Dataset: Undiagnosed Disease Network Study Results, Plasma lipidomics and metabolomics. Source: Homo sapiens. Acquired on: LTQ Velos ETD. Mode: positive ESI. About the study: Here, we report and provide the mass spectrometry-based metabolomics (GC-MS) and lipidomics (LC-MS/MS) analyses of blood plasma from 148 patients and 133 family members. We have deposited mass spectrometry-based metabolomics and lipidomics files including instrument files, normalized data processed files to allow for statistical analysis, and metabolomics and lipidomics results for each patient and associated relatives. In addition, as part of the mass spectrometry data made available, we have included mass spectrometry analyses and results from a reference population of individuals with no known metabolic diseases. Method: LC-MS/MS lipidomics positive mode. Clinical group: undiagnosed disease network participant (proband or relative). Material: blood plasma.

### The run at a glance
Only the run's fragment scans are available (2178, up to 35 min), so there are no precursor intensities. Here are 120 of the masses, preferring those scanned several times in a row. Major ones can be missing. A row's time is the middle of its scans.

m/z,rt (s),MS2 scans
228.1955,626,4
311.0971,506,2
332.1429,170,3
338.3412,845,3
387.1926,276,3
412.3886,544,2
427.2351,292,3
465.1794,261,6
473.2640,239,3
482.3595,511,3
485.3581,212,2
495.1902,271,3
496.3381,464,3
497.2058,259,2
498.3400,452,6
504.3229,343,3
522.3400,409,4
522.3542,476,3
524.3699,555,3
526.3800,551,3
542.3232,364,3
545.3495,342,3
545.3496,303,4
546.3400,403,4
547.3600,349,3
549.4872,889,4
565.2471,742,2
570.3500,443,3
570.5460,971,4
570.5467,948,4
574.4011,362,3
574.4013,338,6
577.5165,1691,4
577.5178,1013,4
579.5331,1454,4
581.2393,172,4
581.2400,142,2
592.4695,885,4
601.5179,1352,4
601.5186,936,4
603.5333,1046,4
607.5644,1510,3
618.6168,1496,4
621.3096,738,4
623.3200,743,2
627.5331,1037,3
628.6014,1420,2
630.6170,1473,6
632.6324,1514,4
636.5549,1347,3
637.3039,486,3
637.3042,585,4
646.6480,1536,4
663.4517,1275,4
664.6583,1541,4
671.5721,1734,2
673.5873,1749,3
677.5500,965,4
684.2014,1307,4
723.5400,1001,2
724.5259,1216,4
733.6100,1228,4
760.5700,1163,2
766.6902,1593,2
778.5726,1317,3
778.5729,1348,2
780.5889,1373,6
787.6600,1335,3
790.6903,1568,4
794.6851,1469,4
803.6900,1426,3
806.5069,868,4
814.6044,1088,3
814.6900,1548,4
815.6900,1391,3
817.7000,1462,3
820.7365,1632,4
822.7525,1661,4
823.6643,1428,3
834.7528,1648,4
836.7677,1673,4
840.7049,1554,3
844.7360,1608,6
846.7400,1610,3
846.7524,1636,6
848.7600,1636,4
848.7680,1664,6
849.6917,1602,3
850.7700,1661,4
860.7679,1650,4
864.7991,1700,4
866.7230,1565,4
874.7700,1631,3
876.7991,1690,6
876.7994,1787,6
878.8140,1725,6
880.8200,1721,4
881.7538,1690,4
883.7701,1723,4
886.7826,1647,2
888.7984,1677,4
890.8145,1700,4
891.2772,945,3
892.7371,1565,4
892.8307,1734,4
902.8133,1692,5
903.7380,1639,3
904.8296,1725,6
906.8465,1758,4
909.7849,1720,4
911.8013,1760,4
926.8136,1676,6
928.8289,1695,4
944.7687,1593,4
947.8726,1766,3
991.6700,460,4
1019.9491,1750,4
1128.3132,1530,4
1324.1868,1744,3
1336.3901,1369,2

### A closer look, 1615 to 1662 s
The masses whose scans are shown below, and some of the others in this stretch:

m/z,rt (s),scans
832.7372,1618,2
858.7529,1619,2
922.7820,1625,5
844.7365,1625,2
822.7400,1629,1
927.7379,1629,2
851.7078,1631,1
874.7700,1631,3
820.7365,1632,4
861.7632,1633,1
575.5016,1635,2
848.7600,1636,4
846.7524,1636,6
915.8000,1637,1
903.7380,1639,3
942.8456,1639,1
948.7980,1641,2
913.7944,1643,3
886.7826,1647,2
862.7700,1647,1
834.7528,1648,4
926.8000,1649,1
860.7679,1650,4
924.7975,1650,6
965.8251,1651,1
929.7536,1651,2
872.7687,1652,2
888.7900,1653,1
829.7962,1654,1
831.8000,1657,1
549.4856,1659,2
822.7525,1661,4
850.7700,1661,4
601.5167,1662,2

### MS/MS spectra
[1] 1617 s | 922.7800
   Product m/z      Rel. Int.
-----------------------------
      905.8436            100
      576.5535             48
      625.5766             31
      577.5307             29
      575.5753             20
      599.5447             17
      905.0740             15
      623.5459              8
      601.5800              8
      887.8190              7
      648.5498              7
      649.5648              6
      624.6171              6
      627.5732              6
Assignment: Best ion formula, uncertain: C59H104NO6+. This scan alone may not settle the call.

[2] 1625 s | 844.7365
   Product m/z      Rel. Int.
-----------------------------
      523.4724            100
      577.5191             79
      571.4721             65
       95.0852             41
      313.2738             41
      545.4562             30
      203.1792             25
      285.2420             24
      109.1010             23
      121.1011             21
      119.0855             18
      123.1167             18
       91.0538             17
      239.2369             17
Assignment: [M+NH4]+ of TG 50:4, C53H94O6 (rule-based lipid annotation). Only the total of carbons and double bonds is known.
Annotated peaks:
- m/z 91.0538 C7H7+
- m/z 95.0852 C7H11+
- m/z 109.1010 C8H13+
- m/z 119.0855 C9H11+
- m/z 121.1011 C9H13+
- m/z 123.1167 C9H15+
- m/z 203.1792 C15H23+
- m/z 239.2369 C16H31O+
- m/z 285.2420 C17H33O3+
- m/z 313.2738 C19H37O3+
- m/z 523.4724 C33H63O4+
- m/z 545.4562 C35H61O4+
- m/z 571.4721 C37H63O4+
- m/z 577.5191 C37H69O4+

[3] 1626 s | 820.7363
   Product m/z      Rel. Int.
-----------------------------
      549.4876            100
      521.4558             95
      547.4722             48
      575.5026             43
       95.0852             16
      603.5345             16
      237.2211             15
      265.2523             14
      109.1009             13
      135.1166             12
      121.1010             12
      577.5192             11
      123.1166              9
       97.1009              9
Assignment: [M+NH4]+ of TG 48:2, C51H94O6 (rule-based lipid annotation).
Annotated peaks:
- m/z 95.0852 C7H11+
- m/z 97.1009 C7H13+
- m/z 109.1009 C8H13+
- m/z 121.1010 C9H13+
- m/z 123.1166 C9H15+
- m/z 135.1166 C10H15+
- m/z 237.2211 C16H29O+
- m/z 265.2523 C18H33O+
- m/z 521.4558 C33H61O4+
- m/z 547.4722 C35H63O4+
- m/z 549.4876 C35H65O4+
- m/z 575.5026 C37H67O4+
- m/z 577.5192 C37H69O4+
- m/z 603.5345 C39H71O4+

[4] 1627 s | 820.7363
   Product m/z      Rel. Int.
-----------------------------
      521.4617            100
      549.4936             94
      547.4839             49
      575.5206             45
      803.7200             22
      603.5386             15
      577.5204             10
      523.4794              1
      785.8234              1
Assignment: Composition C51H98NO6+; not identified further. This scan alone may not settle the call.

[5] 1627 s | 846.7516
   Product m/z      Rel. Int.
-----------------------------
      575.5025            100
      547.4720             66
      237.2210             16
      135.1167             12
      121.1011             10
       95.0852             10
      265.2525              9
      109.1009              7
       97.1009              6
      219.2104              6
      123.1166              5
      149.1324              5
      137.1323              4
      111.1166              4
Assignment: Level 3: TG 50:3 | C53H96O6 | [M+NH4]+.
Annotated peaks:
- m/z 95.0852 C7H11+
- m/z 97.1009 C7H13+
- m/z 109.1009 C8H13+
- m/z 121.1011 C9H13+
- m/z 123.1166 C9H15+
- m/z 135.1167 C10H15+
- m/z 149.1324 C11H17+
- m/z 219.2104 C16H27+
- m/z 237.2210 C16H29O+
- m/z 265.2525 C18H33O+
- m/z 547.4720 C35H63O4+
- m/z 575.5025 C37H67O4+

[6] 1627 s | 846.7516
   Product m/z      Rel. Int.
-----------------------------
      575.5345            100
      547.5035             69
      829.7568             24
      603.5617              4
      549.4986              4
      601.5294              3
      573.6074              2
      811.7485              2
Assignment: Best ion formula, uncertain: C53H100NO6+. This scan alone may not settle the call.

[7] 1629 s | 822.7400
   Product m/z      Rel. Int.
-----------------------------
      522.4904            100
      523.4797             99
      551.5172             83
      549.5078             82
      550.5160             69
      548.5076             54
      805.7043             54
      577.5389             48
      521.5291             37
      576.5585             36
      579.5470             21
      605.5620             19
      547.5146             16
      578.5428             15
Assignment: Best ion formula, uncertain: C51H98NO6+. What was isolated is the M+2 isotope of that ion.

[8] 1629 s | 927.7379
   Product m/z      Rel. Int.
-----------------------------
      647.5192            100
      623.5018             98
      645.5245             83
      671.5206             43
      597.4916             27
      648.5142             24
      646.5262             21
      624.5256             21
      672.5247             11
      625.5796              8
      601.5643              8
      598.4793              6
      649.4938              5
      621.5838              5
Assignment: Best ion formula, uncertain: C59H100NaO6+. Estimated probability 0.75. Class: Glycerolipids. This scan alone may not settle the call.
Annotated peaks:
- m/z 645.5245 C44H69O3+
- m/z 671.5206 C40H72NaO6+

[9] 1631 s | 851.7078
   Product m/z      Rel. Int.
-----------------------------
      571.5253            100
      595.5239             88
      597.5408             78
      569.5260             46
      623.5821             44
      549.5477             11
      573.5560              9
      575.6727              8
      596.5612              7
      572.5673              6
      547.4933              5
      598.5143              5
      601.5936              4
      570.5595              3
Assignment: Best ion formula, uncertain: C55H95O6+. This scan alone may not settle the call.

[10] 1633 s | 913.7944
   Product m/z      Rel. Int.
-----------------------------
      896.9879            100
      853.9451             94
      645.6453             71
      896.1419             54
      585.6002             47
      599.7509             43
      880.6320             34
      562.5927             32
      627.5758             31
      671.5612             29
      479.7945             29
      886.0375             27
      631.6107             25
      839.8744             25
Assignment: Best ion formula, uncertain: C57H105N2O6+. This ion alone may not settle the call.

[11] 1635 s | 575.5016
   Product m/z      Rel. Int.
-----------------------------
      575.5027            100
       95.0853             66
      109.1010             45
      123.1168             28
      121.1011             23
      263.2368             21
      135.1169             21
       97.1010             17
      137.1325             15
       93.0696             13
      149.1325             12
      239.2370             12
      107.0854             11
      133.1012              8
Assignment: Composition C37H67O4+; not identified further. Estimated probability 0.99. Class: Glycerolipids.
Annotated peaks:
- m/z 93.0696 C7H9+
- m/z 95.0853 C7H11+
- m/z 97.1010 C7H13+
- m/z 107.0854 C8H11+
- m/z 109.1010 C8H13+
- m/z 121.1011 C9H13+
- m/z 123.1168 C9H15+
- m/z 133.1012 C10H13+
- m/z 135.1169 C10H15+
- m/z 137.1325 C10H17+
- m/z 149.1325 C11H17+
- m/z 239.2370 C16H31O+
- m/z 263.2368 C18H31O+
- m/z 575.5027 C37H67O4+ precursor

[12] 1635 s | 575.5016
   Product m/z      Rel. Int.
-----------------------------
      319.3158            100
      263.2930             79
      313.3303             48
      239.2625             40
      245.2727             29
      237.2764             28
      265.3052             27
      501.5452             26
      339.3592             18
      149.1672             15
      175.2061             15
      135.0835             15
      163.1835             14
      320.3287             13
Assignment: Composition C37H67O4+; not identified further. This scan alone may not settle the call. Some main peaks are unassigned, so the spectrum may be mixed.

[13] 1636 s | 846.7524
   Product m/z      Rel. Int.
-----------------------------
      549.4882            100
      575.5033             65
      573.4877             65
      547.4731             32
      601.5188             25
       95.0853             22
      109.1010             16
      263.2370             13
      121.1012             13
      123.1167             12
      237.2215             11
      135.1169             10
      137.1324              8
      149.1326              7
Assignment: Lipid: TG 50:3 (C53H96O6, [M+NH4]+).
Annotated peaks:
- m/z 95.0853 C7H11+
- m/z 109.1010 C8H13+
- m/z 121.1012 C9H13+
- m/z 123.1167 C9H15+
- m/z 135.1169 C10H15+
- m/z 137.1324 C10H17+
- m/z 149.1326 C11H17+
- m/z 237.2215 C16H29O+
- m/z 263.2370 C18H31O+
- m/z 547.4731 C35H63O4+
- m/z 549.4882 C35H65O4+
- m/z 573.4877 C37H65O4+
- m/z 575.5033 C37H67O4+
- m/z 601.5188 C39H69O4+

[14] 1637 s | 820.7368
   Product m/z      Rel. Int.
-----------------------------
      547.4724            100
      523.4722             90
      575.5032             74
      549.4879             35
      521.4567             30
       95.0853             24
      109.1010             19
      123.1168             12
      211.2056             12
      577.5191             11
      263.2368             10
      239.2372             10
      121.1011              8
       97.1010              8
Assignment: Lipid: TG 48:2 (C51H94O6, [M+NH4]+).
Annotated peaks:
- m/z 95.0853 C7H11+
- m/z 97.1010 C7H13+
- m/z 109.1010 C8H13+
- m/z 121.1011 C9H13+
- m/z 123.1168 C9H15+
- m/z 211.2056 C14H27O+
- m/z 239.2372 C16H31O+
- m/z 263.2368 C18H31O+
- m/z 521.4567 C33H61O4+
- m/z 523.4722 C33H63O4+
- m/z 547.4724 C35H63O4+
- m/z 549.4879 C35H65O4+
- m/z 575.5032 C37H67O4+
- m/z 577.5191 C37H69O4+

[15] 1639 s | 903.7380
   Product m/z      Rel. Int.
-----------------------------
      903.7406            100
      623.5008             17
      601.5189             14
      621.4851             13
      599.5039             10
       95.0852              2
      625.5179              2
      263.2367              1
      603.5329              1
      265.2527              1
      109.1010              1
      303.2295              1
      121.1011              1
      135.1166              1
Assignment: C57H100NaO6+; most likely C57H100O6 as [M+Na]+. No structure assigned. Estimated probability 0.98. Class: Glycerolipids.
Annotated peaks:
- m/z 95.0852 C7H11+
- m/z 109.1010 C8H13+
- m/z 121.1011 C9H13+
- m/z 135.1166 C10H15+
- m/z 263.2367 C18H31O+
- m/z 265.2527 C18H33O+
- m/z 303.2295 C18H32NaO2+
- m/z 599.5039 C39H67O4+
- m/z 601.5189 C39H69O4+
- m/z 903.7406 C57H100NaO6+ precursor

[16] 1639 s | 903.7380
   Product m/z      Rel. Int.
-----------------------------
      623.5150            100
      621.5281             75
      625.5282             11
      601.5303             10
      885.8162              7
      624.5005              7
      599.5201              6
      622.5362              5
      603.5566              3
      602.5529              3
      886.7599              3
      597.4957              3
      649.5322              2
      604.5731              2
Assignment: Composition C57H100NaO6+; not identified further. This scan alone may not settle the call.

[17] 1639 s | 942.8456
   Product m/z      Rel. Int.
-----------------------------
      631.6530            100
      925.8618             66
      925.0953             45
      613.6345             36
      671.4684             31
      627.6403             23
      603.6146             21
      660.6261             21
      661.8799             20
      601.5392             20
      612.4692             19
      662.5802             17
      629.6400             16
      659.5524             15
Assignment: Best ion formula, uncertain: C60H112NO6+.

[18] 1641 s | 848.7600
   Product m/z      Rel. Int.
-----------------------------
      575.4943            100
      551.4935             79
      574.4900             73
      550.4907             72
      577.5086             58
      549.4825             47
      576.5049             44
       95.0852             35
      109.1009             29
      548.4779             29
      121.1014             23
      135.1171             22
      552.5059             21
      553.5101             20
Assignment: Composition C53H100NO6+; not identified further. What was isolated is the M+2 isotope of that ion.

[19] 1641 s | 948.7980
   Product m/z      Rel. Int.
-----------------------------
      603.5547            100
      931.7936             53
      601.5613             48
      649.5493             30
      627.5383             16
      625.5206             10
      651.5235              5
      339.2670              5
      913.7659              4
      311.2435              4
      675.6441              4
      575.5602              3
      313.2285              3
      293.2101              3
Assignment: Composition C61H106NO6+; not identified further. Estimated probability 0.90.
Annotated peaks:
- m/z 339.2670 C24H35O+
- m/z 603.5547 C36H75O6+
- m/z 627.5383 C44H69NO+•
- m/z 913.7659 C61H101O5+ loss of H2O + NH3

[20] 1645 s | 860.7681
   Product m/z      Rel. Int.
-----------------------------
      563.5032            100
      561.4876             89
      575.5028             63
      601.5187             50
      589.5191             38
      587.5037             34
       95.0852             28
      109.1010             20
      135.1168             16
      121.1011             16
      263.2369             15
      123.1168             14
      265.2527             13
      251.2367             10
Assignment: triacylglycerol; TG 51:3; C54H98O6; [M+NH4]+. Only the total of carbons and double bonds is known.
Annotated peaks:
- m/z 95.0852 C7H11+
- m/z 109.1010 C8H13+
- m/z 121.1011 C9H13+
- m/z 123.1168 C9H15+
- m/z 135.1168 C10H15+
- m/z 251.2367 C17H31O+
- m/z 263.2369 C18H31O+
- m/z 265.2527 C18H33O+
- m/z 561.4876 C36H65O4+
- m/z 563.5032 C36H67O4+
- m/z 575.5028 C37H67O4+
- m/z 587.5037 C38H67O4+
- m/z 589.5191 C38H69O4+
- m/z 601.5187 C39H69O4+

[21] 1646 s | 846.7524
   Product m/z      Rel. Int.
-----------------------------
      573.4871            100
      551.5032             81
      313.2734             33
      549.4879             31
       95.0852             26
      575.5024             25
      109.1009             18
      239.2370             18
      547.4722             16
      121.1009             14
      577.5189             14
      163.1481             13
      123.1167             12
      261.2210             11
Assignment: Lipid: TG 50:3 (C53H96O6, [M+NH4]+).
Annotated peaks:
- m/z 95.0852 C7H11+
- m/z 109.1009 C8H13+
- m/z 121.1009 C9H13+
- m/z 123.1167 C9H15+
- m/z 163.1481 C12H19+
- m/z 239.2370 C16H31O+
- m/z 261.2210 C18H29O+
- m/z 313.2734 C19H37O3+
- m/z 547.4722 C35H63O4+
- m/z 549.4879 C35H65O4+
- m/z 551.5032 C35H67O4+
- m/z 573.4871 C37H65O4+
- m/z 575.5024 C37H67O4+
- m/z 577.5189 C37H69O4+

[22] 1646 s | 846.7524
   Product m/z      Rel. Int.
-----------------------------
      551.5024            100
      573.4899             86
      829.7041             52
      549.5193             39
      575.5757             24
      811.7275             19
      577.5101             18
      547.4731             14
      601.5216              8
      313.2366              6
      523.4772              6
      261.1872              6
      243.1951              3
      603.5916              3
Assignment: Lipid: TG 50:3 (C53H96O6, [M+NH4]+).
Annotated peaks:
- m/z 313.2366 C18H33O4+
- m/z 547.4731 C35H63O4+
- m/z 551.5024 C35H67O4+
- m/z 575.5757 C39H75O2+

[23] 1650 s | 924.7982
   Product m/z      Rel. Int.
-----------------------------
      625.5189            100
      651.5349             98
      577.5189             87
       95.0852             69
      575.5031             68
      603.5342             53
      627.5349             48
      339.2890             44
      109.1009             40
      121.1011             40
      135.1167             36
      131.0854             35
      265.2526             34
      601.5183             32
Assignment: [M+NH4]+ of TG 56:6, C59H102O6 (rule-based lipid annotation).
Annotated peaks:
- m/z 95.0852 C7H11+
- m/z 109.1009 C8H13+
- m/z 121.1011 C9H13+
- m/z 131.0854 C10H11+
- m/z 135.1167 C10H15+
- m/z 265.2526 C18H33O+
- m/z 339.2890 C21H39O3+
- m/z 575.5031 C37H67O4+
- m/z 577.5189 C37H69O4+
- m/z 601.5183 C39H69O4+
- m/z 603.5342 C39H71O4+
- m/z 625.5189 C41H69O4+
- m/z 627.5349 C41H71O4+
- m/z 651.5349 C43H71O4+

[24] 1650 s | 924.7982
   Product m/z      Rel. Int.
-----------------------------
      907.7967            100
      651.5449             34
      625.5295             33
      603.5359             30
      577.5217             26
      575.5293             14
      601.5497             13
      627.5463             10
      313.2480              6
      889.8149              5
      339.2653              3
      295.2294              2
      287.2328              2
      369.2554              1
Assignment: Composition C59H106NO6+; not identified further. Estimated probability 1.00.
Annotated peaks:
- m/z 577.5217 C40H67NO+•
- m/z 603.5359 C39H71O4+
- m/z 907.7967 C59H105NO5+•

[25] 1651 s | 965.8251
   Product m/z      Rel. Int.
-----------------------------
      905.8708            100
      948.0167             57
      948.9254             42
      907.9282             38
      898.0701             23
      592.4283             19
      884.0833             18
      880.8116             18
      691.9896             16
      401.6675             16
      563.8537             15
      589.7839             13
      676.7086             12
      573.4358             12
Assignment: Best ion formula, uncertain: C61H109N2O6+. This ion alone may not settle the call.

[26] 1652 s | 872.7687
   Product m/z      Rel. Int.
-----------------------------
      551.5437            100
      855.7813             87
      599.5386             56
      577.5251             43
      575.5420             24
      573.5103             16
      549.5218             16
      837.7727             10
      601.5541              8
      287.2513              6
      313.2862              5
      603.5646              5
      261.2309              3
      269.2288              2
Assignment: Composition C55H102NO6+; not identified further. Estimated probability 0.94.
Annotated peaks:
- m/z 549.5218 C36H69O3+
- m/z 551.5437 C39H69N+•
- m/z 573.5103 C37H67NO3+•
- m/z 599.5386 C40H71O3+
- m/z 601.5541 C40H73O3+

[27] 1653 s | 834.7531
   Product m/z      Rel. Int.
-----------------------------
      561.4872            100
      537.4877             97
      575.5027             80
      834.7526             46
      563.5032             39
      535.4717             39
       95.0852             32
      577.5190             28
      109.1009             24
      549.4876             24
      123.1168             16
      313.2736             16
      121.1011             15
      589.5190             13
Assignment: Lipid: TG 49:2 (C52H96O6, [M+NH4]+).
Annotated peaks:
- m/z 95.0852 C7H11+
- m/z 109.1009 C8H13+
- m/z 121.1011 C9H13+
- m/z 123.1168 C9H15+
- m/z 313.2736 C19H37O3+
- m/z 535.4717 C34H63O4+
- m/z 537.4877 C34H65O4+
- m/z 549.4876 C35H65O4+
- m/z 561.4872 C36H65O4+
- m/z 563.5032 C36H67O4+
- m/z 575.5027 C37H67O4+
- m/z 577.5190 C37H69O4+
- m/z 589.5190 C38H69O4+
- m/z 834.7526 C52H100NO6+ precursor

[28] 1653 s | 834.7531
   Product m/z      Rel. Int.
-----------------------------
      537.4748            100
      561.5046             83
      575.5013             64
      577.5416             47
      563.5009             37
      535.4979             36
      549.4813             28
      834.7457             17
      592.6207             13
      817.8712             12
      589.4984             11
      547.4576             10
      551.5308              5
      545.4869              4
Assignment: Composition C52H100NO6+; not identified further. Estimated probability 0.93.
Annotated peaks:
- m/z 563.5009 C36H67O4+
- m/z 575.5013 C37H67O4+
- m/z 834.7457 C52H100NO6+ precursor

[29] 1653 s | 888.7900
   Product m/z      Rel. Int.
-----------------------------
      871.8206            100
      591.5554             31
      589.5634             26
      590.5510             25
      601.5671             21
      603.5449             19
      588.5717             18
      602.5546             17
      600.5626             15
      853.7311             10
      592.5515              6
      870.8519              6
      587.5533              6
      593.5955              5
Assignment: Best ion formula, uncertain: C56H104NO6+. What was isolated is the M+2 isotope of that ion.

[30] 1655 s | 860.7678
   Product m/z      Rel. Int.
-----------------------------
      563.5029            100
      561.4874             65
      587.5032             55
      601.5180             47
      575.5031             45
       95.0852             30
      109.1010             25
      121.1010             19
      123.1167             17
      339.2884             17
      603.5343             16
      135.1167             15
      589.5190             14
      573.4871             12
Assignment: triacylglycerol; TG 51:3; C54H98O6; [M+NH4]+. Only the total of carbons and double bonds is known.
Annotated peaks:
- m/z 95.0852 C7H11+
- m/z 109.1010 C8H13+
- m/z 121.1010 C9H13+
- m/z 123.1167 C9H15+
- m/z 135.1167 C10H15+
- m/z 339.2884 C21H39O3+
- m/z 561.4874 C36H65O4+
- m/z 563.5029 C36H67O4+
- m/z 573.4871 C37H65O4+
- m/z 575.5031 C37H67O4+
- m/z 587.5032 C38H67O4+
- m/z 589.5190 C38H69O4+
- m/z 601.5180 C39H69O4+
- m/z 603.5343 C39H71O4+

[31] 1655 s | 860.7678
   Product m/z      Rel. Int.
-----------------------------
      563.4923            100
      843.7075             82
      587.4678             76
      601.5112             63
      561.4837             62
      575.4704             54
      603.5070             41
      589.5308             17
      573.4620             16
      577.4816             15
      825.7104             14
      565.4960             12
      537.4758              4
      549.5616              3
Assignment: Best ion formula, uncertain: C54H102NO6+. This scan alone may not settle the call.

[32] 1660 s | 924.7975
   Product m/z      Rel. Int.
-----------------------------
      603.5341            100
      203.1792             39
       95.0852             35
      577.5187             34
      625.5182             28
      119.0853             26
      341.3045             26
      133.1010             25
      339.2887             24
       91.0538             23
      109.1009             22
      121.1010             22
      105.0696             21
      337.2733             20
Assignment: Level 3: TG 56:6 | C59H102O6 | [M+NH4]+.
Annotated peaks:
- m/z 91.0538 C7H7+
- m/z 95.0852 C7H11+
- m/z 105.0696 C8H9+
- m/z 109.1009 C8H13+
- m/z 119.0853 C9H11+
- m/z 121.1010 C9H13+
- m/z 133.1010 C10H13+
- m/z 203.1792 C15H23+
- m/z 337.2733 C21H37O3+
- m/z 339.2887 C21H39O3+
- m/z 341.3045 C21H41O3+
- m/z 577.5187 C37H69O4+
- m/z 603.5341 C39H71O4+
- m/z 625.5182 C41H69O4+

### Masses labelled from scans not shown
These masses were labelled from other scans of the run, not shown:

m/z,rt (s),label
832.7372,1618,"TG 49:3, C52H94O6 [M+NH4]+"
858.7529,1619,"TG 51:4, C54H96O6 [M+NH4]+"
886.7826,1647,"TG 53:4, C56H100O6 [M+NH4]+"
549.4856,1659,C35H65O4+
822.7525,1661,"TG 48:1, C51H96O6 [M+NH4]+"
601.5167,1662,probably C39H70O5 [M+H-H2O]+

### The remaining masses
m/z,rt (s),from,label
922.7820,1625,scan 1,tentatively C59H104NO6+
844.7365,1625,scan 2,"TG 50:4, C53H94O6 [M+NH4]+"
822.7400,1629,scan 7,perhaps an isotope peak of C51H98NO6+
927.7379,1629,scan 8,tentatively C59H100NaO6+
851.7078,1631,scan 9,tentatively C55H95O6+
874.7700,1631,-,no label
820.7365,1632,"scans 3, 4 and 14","TG 48:2, C51H94O6 [M+NH4]+"
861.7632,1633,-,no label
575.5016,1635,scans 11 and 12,C37H67O4+
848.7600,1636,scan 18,perhaps an isotope peak of C53H100NO6+
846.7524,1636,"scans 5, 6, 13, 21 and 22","TG 50:3, C53H96O6 [M+NH4]+"
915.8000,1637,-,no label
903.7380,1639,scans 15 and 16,probably C57H100O6 [M+Na]+
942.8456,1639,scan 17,tentatively C60H112NO6+
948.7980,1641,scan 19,C61H106NO6+
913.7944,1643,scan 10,tentatively C57H105N2O6+
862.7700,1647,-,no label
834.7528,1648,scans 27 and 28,"TG 49:2, C52H96O6 [M+NH4]+"
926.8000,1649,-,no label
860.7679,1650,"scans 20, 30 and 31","TG 51:3, C54H98O6 [M+NH4]+"
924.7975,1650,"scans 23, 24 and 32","TG 56:6, C59H102O6 [M+NH4]+"
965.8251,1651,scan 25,tentatively C61H109N2O6+
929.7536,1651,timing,probably [M+Na]+ of the molecule that gives 924.7975 (TG 56:6)
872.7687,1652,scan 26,C55H102NO6+
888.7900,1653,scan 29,perhaps an isotope peak of C56H104NO6+
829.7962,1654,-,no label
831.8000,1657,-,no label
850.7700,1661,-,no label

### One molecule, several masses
- At 1650 s, 2 masses probably come from one molecule, TG 56:6 (C59H102O6): 924.7975 [M+NH4]+ and 929.7536 [M+Na]+.